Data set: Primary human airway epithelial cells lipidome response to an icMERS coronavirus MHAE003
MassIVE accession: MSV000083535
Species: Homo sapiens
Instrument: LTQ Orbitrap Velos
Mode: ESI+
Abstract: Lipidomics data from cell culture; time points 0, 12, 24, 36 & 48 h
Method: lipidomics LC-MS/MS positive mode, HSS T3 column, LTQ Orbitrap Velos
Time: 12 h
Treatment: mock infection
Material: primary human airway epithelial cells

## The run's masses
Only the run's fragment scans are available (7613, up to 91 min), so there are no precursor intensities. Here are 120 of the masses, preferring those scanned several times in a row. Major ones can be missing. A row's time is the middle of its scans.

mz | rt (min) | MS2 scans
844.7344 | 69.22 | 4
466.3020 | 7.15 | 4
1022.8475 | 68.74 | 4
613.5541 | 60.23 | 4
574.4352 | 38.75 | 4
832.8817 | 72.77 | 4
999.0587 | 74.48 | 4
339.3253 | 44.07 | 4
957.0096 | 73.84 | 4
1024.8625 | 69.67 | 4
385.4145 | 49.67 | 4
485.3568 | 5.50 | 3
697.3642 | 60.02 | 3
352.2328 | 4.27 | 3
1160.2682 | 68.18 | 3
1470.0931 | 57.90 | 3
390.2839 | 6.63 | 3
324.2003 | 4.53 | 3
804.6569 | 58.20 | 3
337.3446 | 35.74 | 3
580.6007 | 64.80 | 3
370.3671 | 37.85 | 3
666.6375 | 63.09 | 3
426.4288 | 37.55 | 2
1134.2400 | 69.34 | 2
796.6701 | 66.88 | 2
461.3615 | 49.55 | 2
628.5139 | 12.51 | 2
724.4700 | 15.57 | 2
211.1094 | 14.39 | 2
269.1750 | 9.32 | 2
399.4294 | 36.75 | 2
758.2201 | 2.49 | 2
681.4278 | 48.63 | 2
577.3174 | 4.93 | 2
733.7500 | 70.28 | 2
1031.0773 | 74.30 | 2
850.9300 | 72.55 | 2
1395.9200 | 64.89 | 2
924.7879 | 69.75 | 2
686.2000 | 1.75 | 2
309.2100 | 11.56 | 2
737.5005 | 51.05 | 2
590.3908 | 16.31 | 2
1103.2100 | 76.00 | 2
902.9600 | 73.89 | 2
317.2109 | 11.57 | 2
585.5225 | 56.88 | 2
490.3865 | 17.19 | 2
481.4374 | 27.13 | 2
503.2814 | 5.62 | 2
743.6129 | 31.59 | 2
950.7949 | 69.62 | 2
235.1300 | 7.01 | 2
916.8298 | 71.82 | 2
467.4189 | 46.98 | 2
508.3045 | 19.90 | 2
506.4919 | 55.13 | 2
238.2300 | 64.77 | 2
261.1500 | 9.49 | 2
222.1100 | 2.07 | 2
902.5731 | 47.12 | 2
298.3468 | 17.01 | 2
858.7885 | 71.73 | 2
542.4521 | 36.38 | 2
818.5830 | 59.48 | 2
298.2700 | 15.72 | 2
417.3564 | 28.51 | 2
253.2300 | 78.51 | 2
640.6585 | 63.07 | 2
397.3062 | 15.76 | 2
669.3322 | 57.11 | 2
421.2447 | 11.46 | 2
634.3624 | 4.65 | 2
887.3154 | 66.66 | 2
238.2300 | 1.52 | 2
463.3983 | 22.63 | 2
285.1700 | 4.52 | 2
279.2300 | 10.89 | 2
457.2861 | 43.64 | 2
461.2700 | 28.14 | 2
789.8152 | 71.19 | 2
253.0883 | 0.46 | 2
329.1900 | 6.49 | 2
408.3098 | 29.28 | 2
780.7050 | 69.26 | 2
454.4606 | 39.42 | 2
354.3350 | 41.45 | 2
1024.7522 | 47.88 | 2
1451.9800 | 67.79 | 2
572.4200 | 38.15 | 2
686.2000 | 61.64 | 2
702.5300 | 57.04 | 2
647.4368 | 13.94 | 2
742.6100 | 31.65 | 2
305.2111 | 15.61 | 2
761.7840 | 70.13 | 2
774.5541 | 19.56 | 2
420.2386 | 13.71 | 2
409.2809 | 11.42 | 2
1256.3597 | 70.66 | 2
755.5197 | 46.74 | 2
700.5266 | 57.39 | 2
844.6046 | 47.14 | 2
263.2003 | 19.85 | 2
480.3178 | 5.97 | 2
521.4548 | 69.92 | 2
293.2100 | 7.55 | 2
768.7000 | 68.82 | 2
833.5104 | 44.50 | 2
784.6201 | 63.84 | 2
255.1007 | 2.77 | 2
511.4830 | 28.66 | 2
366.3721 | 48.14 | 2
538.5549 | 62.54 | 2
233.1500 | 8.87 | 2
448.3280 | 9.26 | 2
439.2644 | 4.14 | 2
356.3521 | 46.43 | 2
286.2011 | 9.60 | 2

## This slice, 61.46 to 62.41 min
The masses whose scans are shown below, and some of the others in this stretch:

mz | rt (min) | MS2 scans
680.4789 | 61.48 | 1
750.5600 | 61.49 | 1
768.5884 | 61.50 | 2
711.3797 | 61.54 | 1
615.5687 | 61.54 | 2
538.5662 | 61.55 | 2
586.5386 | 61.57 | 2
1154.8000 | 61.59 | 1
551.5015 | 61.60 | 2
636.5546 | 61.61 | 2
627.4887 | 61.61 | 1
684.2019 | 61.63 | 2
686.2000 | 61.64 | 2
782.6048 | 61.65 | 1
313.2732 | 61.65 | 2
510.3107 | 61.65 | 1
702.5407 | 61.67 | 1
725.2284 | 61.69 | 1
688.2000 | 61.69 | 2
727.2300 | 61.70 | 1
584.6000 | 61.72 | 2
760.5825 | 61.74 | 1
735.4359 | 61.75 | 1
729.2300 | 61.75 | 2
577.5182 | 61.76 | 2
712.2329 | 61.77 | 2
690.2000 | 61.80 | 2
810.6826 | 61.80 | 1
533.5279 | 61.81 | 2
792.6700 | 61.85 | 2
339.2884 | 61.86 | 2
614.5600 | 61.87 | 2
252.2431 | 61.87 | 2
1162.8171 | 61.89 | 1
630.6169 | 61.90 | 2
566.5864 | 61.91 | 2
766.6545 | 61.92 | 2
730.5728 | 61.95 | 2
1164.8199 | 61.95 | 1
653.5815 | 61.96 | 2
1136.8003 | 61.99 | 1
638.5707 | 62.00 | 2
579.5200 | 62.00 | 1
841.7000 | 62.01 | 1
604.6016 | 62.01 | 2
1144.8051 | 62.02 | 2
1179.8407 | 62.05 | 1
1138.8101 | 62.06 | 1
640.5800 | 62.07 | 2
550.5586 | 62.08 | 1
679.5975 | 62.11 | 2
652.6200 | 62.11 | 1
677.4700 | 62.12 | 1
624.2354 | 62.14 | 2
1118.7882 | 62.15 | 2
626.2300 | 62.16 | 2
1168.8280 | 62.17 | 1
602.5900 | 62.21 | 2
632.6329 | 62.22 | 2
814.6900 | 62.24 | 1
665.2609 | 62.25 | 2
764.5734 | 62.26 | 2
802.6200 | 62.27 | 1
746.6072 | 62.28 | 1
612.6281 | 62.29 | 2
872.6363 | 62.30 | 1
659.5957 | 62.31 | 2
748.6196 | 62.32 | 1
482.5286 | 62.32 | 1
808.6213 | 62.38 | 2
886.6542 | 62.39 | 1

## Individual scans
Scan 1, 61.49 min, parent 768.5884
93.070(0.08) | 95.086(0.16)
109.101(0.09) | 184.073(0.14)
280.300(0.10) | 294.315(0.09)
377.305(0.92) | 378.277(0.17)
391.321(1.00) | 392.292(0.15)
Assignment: The ion is C44H83NO7P+. Class: Glycerophospholipids.
Peak formulas, by exact mass: m/z 93.070 C7H9+; m/z 95.086 C7H11+; m/z 109.101 C8H13+; m/z 184.073 C5H15NO4P+; m/z 280.300 C19H38N+; m/z 294.315 C20H40N+; m/z 377.305 C24H41O3+; m/z 391.321 C25H43O3+

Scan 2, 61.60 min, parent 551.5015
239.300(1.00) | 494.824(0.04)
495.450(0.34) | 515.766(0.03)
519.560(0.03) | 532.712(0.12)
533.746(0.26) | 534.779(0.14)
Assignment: Best ion formula, uncertain: C35H67O4+. A better scan would help confirm this.

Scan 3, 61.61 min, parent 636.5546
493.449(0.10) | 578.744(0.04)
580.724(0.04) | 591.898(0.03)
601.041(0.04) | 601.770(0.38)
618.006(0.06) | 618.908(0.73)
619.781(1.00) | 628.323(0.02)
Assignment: Best ion formula, uncertain: C39H74NO5+. A better scan would help confirm this.

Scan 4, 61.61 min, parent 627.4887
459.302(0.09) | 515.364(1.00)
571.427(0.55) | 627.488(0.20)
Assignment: Likely formula C40H67O3P ([M+H]+, ion C40H68O3P+).
Peak formulas, by exact mass: m/z 459.302 C28H44O3P+; m/z 515.364 C32H52O3P+; m/z 571.427 C36H60O3P+ loss of C4H8; m/z 627.488 C40H68O3P+ (precursor)

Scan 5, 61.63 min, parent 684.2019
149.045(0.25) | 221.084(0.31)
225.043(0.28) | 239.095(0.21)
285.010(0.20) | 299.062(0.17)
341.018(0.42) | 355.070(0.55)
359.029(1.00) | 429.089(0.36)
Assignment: Reads as siloxane background ion.

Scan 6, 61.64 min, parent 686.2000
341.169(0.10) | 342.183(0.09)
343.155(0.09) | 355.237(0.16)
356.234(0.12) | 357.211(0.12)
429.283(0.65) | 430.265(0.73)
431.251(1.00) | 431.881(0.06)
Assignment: Reads as siloxane background ion. A better scan would help confirm this.

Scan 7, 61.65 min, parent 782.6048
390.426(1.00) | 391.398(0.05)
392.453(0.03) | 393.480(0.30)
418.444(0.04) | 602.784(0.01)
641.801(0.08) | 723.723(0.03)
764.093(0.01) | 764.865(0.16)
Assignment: Best ion formula, uncertain: C45H85NO7P+. A better scan would help confirm this. Some main peaks are unassigned, so the spectrum may be mixed.

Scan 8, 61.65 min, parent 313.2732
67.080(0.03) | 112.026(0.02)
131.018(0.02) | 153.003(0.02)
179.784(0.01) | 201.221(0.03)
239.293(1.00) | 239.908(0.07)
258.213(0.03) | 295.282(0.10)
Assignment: The ion is C19H37O3+. A better scan would help confirm this. Some main peaks are unassigned, so the spectrum may be mixed.

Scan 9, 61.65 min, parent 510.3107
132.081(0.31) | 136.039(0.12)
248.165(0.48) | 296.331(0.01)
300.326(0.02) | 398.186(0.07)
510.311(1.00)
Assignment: Likely Cyasorb, CCCCCCCCOc1ccc(-c2nc(-c3ccc(C)cc3C)nc(-c3ccc(C)cc3C)n2)c(O)c1 (C33H39N3O2, [M+H]+).
Peak formulas, by exact mass: m/z 132.081 C9H10N+; m/z 136.039 C7H6NO2+; m/z 248.165 C15H22NO2+; m/z 398.186 C25H24N3O2+; m/z 510.311 C33H40N3O2+ (precursor)
Chance of each structure for C33H39N3O2 [M+H]+: Cyasorb, CCCCCCCCOc1ccc(-c2nc(-c3ccc(C)cc3C)nc(-c3ccc(C)cc3C)n2)c(O)c1, p=0.82; CCCCC(CC)COc1ccc(-c2nc(-c3ccc(C)cc3C)nc(-c3ccc(C)cc3C)n2)c(O)c1, p=0.03; not listed, p=0.15

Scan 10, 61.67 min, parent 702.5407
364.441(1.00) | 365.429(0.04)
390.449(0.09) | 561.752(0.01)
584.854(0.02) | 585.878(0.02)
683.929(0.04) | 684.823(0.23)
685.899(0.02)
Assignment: Best ion formula, uncertain: C39H77NO7P+. Some main peaks are unassigned, so the spectrum may be mixed.

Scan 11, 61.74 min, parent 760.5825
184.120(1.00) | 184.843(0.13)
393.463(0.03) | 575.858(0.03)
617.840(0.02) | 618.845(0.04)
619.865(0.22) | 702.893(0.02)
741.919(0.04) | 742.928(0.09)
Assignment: Best ion formula, uncertain: C42H83NO8P+. A better scan would help confirm this. Some main peaks are unassigned, so the spectrum may be mixed.

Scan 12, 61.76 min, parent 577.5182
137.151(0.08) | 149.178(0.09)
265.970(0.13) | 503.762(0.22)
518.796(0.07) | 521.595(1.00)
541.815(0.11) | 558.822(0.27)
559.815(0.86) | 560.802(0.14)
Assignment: The ion is C37H69O4+. A better scan would help confirm this.

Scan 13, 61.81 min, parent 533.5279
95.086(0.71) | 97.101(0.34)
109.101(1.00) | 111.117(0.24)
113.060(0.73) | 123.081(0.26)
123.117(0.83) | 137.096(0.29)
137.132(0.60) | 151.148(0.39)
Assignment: The ion is C36H69O2+.
Peak formulas, by exact mass: m/z 95.086 C7H11+; m/z 97.101 C7H13+; m/z 109.101 C8H13+; m/z 111.117 C8H15+; m/z 113.060 C6H9O2+; m/z 123.081 C8H11O+; m/z 123.117 C9H15+; m/z 137.096 C9H13O+; m/z 137.132 C10H17+; m/z 151.148 C11H19+

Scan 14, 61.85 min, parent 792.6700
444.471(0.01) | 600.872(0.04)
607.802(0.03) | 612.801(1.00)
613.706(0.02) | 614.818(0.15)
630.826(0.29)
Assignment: The ion is C48H90NO7+. A better scan would help confirm this. Some main peaks are unassigned, so the spectrum may be mixed.

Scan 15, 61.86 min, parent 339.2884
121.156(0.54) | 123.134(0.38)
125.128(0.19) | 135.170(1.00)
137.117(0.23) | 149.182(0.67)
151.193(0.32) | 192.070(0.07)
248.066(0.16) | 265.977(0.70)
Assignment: The ion is C21H39O3+. A better scan would help confirm this. Some main peaks are unassigned, so the spectrum may be mixed.

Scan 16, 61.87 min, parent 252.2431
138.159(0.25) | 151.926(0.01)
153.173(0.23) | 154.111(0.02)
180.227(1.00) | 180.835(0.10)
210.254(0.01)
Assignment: The ion is C15H30N3+. A better scan would help confirm this. Some main peaks are unassigned, so the spectrum may be mixed.

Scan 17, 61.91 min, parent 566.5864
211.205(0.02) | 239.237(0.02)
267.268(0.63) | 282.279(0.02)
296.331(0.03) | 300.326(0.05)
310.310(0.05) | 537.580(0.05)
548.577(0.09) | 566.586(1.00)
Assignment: Likely formula C37H75NO2 ([M+H]+, ion C37H76NO2+). A better scan would help confirm this.
Peak formulas, by exact mass: m/z 267.268 C18H35O+; m/z 296.331 C20H42N+; m/z 300.326 C19H42NO+; m/z 310.310 C20H40NO+; m/z 548.577 C37H74NO+ loss of H2O; m/z 566.586 C37H76NO2+ (precursor)

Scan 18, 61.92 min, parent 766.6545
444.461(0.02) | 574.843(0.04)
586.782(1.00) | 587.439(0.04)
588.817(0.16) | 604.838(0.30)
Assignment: The ion is C46H88NO7+. A better scan would help confirm this. Some main peaks are unassigned, so the spectrum may be mixed.

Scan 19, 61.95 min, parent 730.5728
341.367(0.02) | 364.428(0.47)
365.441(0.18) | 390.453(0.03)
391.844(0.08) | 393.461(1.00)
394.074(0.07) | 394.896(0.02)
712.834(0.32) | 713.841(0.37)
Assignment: Best ion formula, uncertain: C41H81NO7P+. A better scan would help confirm this. Some main peaks are unassigned, so the spectrum may be mixed.

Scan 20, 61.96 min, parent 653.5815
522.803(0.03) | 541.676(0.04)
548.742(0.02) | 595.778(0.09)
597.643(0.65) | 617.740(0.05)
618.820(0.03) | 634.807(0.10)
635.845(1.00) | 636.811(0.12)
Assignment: Reads as inorganic or metal-containing ion.

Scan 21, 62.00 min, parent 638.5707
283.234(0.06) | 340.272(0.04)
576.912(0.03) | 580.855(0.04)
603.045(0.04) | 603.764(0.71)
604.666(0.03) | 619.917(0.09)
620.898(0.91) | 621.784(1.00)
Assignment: The ion is C39H76NO5+. A better scan would help confirm this. Some main peaks are unassigned, so the spectrum may be mixed.

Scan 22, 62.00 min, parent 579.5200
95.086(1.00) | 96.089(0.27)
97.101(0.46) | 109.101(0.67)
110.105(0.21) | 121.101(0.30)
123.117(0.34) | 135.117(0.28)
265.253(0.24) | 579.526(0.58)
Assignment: Low-mass fragments fit 135.117 C10H15+, 123.117 C9H15+, 121.101 C9H13+, 109.101 C8H13+, 97.101 C7H13+, 95.086 C7H11+. Formula: undetermined. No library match.

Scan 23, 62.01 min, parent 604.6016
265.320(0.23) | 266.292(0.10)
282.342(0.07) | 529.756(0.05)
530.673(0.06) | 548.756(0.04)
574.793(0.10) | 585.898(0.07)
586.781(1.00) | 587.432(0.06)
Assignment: The ion is C40H78NO2+. A better scan would help confirm this.

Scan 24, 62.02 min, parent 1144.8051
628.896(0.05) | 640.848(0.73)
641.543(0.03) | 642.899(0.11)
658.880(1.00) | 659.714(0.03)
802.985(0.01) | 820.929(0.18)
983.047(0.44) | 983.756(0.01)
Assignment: Best ion formula, uncertain: C62H114NO17+. A better scan would help confirm this. Some main peaks are unassigned, so the spectrum may be mixed.

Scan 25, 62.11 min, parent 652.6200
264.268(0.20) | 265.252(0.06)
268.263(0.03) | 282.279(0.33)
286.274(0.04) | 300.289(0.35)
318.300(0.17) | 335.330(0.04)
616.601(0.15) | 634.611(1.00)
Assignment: Tentatively the lipid Cer 41:1;O3 (C41H81NO4, [M+H]+).
Peak formulas, by exact mass: m/z 264.268 C18H34N+; m/z 265.252 C18H33O+; m/z 282.279 C18H36NO+; m/z 300.289 C18H38NO2+; m/z 318.300 C18H40NO3+; m/z 335.330 C23H43O+; m/z 616.601 C41H78NO2+ loss of 2 H2O; m/z 634.611 C41H80NO3+ loss of H2O

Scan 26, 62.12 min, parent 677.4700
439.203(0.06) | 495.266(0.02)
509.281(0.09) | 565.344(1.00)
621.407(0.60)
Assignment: Best ion formula, uncertain: C43H66O4P+.
Peak formulas, by exact mass: m/z 439.203 C26H32O4P+; m/z 509.281 C31H42O4P+; m/z 565.344 C35H50O4P+; m/z 621.407 C39H58O4P+ loss of C4H8

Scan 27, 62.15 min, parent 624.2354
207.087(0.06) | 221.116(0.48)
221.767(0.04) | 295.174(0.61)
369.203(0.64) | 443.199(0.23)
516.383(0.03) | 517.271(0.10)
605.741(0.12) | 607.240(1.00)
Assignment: Reads as siloxane background ion. A better scan would help confirm this.

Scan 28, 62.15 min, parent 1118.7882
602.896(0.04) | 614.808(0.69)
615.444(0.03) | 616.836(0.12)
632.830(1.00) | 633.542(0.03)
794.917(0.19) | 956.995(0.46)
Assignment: The ion is C60H112NO17+. A better scan would help confirm this. Some main peaks are unassigned, so the spectrum may be mixed.

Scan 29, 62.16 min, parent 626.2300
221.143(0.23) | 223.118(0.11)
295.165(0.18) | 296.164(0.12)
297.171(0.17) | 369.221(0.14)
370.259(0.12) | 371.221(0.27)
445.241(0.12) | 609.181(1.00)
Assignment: Reads as siloxane background ion. A better scan would help confirm this.

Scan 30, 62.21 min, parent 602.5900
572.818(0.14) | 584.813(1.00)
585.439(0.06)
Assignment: Best ion formula, uncertain: C40H76NO2+. A better scan would help confirm this. Some main peaks are unassigned, so the spectrum may be mixed.

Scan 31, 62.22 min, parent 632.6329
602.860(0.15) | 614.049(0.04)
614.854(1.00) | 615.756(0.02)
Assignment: Reads as inorganic or metal-containing ion.

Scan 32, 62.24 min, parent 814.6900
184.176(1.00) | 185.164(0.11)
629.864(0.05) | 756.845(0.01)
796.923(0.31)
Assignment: Best ion formula, uncertain: C51H92NO6+. Some main peaks are unassigned, so the spectrum may be mixed.

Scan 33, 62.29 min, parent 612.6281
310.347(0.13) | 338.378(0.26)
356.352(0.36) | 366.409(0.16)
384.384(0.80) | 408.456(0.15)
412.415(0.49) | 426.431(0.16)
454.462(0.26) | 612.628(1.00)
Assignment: Best ion formula, uncertain: C39H82NO3+.
Peak formulas, by exact mass: m/z 310.347 C21H44N+; m/z 338.378 C23H48N+; m/z 356.352 C22H46NO2+; m/z 366.409 C25H52N+; m/z 384.384 C24H50NO2+; m/z 408.456 C28H58N+; m/z 412.415 C26H54NO2+; m/z 426.431 C27H56NO2+; m/z 454.462 C29H60NO2+; m/z 612.628 C39H82NO3+ (precursor)

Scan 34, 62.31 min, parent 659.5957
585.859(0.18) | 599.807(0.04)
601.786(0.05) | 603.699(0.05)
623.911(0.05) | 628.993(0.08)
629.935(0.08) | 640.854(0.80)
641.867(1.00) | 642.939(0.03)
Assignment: The ion is C43H79O4+. A better scan would help confirm this.

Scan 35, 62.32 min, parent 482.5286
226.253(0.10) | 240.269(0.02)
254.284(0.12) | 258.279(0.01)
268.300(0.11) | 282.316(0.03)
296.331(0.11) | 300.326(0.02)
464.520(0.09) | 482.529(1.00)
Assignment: Likely formula C32H67NO ([M+H]+, ion C32H68NO+).
Peak formulas, by exact mass: m/z 226.253 C15H32N+; m/z 240.269 C16H34N+; m/z 254.284 C17H36N+; m/z 258.279 C16H36NO+; m/z 268.300 C18H38N+; m/z 282.316 C19H40N+; m/z 296.331 C20H42N+; m/z 300.326 C19H42NO+; m/z 464.520 C32H66N+ loss of H2O; m/z 482.529 C32H68NO+ (precursor)
Chance of each structure for C32H67NO [M+H]+: CCCCCCCCCCCCCCCCCC[NH+]([O-])CCCCCCCCCCCCCC (in silico), p=0.07; N,N-dihexadecylhydroxylamine, CCCCCCCCCCCCCCCCN(O)CCCCCCCCCCCCCCCC, p=0.06; not listed, p=0.87

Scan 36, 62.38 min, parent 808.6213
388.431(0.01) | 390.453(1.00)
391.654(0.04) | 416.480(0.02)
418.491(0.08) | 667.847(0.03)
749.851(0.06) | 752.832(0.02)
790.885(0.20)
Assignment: Best ion formula, uncertain: C47H87NO7P+. A better scan would help confirm this. Some main peaks are unassigned, so the spectrum may be mixed.

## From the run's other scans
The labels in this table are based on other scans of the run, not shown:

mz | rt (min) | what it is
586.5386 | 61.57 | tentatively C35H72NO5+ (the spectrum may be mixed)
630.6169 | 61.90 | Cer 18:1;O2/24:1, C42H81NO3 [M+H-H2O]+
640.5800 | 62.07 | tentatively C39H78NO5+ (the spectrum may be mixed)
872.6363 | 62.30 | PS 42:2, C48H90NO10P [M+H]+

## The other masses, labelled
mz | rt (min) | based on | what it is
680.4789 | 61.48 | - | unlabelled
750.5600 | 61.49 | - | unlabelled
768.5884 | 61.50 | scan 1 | C44H83NO7P+
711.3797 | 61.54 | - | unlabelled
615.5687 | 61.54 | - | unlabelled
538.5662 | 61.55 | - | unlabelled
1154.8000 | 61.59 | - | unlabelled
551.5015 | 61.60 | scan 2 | tentatively C35H67O4+
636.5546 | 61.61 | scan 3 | tentatively C39H74NO5+
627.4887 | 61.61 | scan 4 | probably C40H67O3P [M+H]+
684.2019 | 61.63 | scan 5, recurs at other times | probably a siloxane background ion (perhaps background, or a peak's tail)
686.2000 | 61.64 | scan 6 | probably a siloxane background ion
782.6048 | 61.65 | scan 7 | tentatively C45H85NO7P+ (the spectrum may be mixed)
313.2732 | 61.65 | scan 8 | probably C19H37O3+ (the spectrum may be mixed)
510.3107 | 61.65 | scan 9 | likely Cyasorb, C33H39N3O2 [M+H]+, usually a lab contaminant
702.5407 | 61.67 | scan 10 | tentatively C39H77NO7P+ (the spectrum may be mixed)
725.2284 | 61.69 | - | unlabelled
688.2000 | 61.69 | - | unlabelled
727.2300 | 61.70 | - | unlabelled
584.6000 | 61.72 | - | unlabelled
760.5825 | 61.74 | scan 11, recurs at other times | tentatively C42H83NO8P+ (the spectrum may be mixed) (perhaps background, or a peak's tail)
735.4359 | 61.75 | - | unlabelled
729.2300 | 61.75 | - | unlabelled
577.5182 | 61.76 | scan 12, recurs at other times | probably C37H69O4+ (perhaps background, or a peak's tail)
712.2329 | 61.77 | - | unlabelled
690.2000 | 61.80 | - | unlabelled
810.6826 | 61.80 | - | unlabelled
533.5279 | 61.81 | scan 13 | C36H69O2+
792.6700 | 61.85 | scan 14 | probably C48H90NO7+ (the spectrum may be mixed)
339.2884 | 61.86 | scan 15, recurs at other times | probably C21H39O3+ (the spectrum may be mixed) (perhaps background, or a peak's tail)
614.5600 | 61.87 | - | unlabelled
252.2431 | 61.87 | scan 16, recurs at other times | probably C15H30N3+ (the spectrum may be mixed) (perhaps background, or a peak's tail)
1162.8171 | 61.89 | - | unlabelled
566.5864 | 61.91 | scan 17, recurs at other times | probably C37H75NO2 [M+H]+ (perhaps background, or a peak's tail)
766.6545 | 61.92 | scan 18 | probably C46H88NO7+ (the spectrum may be mixed)
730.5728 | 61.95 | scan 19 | tentatively C41H81NO7P+ (the spectrum may be mixed)
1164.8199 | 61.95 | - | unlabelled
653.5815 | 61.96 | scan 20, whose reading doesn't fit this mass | unlabelled
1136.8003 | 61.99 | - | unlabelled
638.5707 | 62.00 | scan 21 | probably C39H76NO5+ (the spectrum may be mixed)
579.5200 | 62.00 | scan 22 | unlabelled
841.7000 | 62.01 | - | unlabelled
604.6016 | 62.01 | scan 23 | probably C40H78NO2+
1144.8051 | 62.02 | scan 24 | tentatively C62H114NO17+ (the spectrum may be mixed)
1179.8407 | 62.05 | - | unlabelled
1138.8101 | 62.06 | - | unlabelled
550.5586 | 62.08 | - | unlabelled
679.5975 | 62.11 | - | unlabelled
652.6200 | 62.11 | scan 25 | tentatively Cer 41:1;O3, C41H81NO4 [M+H]+
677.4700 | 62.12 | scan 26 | tentatively C43H66O4P+
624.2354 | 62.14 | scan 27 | probably a siloxane background ion
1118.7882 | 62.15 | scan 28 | probably C60H112NO17+ (the spectrum may be mixed)
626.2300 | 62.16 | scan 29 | probably a siloxane background ion
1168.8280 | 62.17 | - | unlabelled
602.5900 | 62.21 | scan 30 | tentatively C40H76NO2+ (the spectrum may be mixed)
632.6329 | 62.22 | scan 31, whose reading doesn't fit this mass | unlabelled
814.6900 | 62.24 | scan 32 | tentatively C51H92NO6+ (the spectrum may be mixed)
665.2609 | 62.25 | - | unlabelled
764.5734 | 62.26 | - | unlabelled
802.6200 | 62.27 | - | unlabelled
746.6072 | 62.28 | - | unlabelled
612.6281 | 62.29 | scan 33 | tentatively C39H82NO3+
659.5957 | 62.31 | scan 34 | probably C43H79O4+
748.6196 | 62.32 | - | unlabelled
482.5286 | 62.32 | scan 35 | probably C32H67NO [M+H]+
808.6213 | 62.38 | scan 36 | tentatively C47H87NO7P+ (the spectrum may be mixed)
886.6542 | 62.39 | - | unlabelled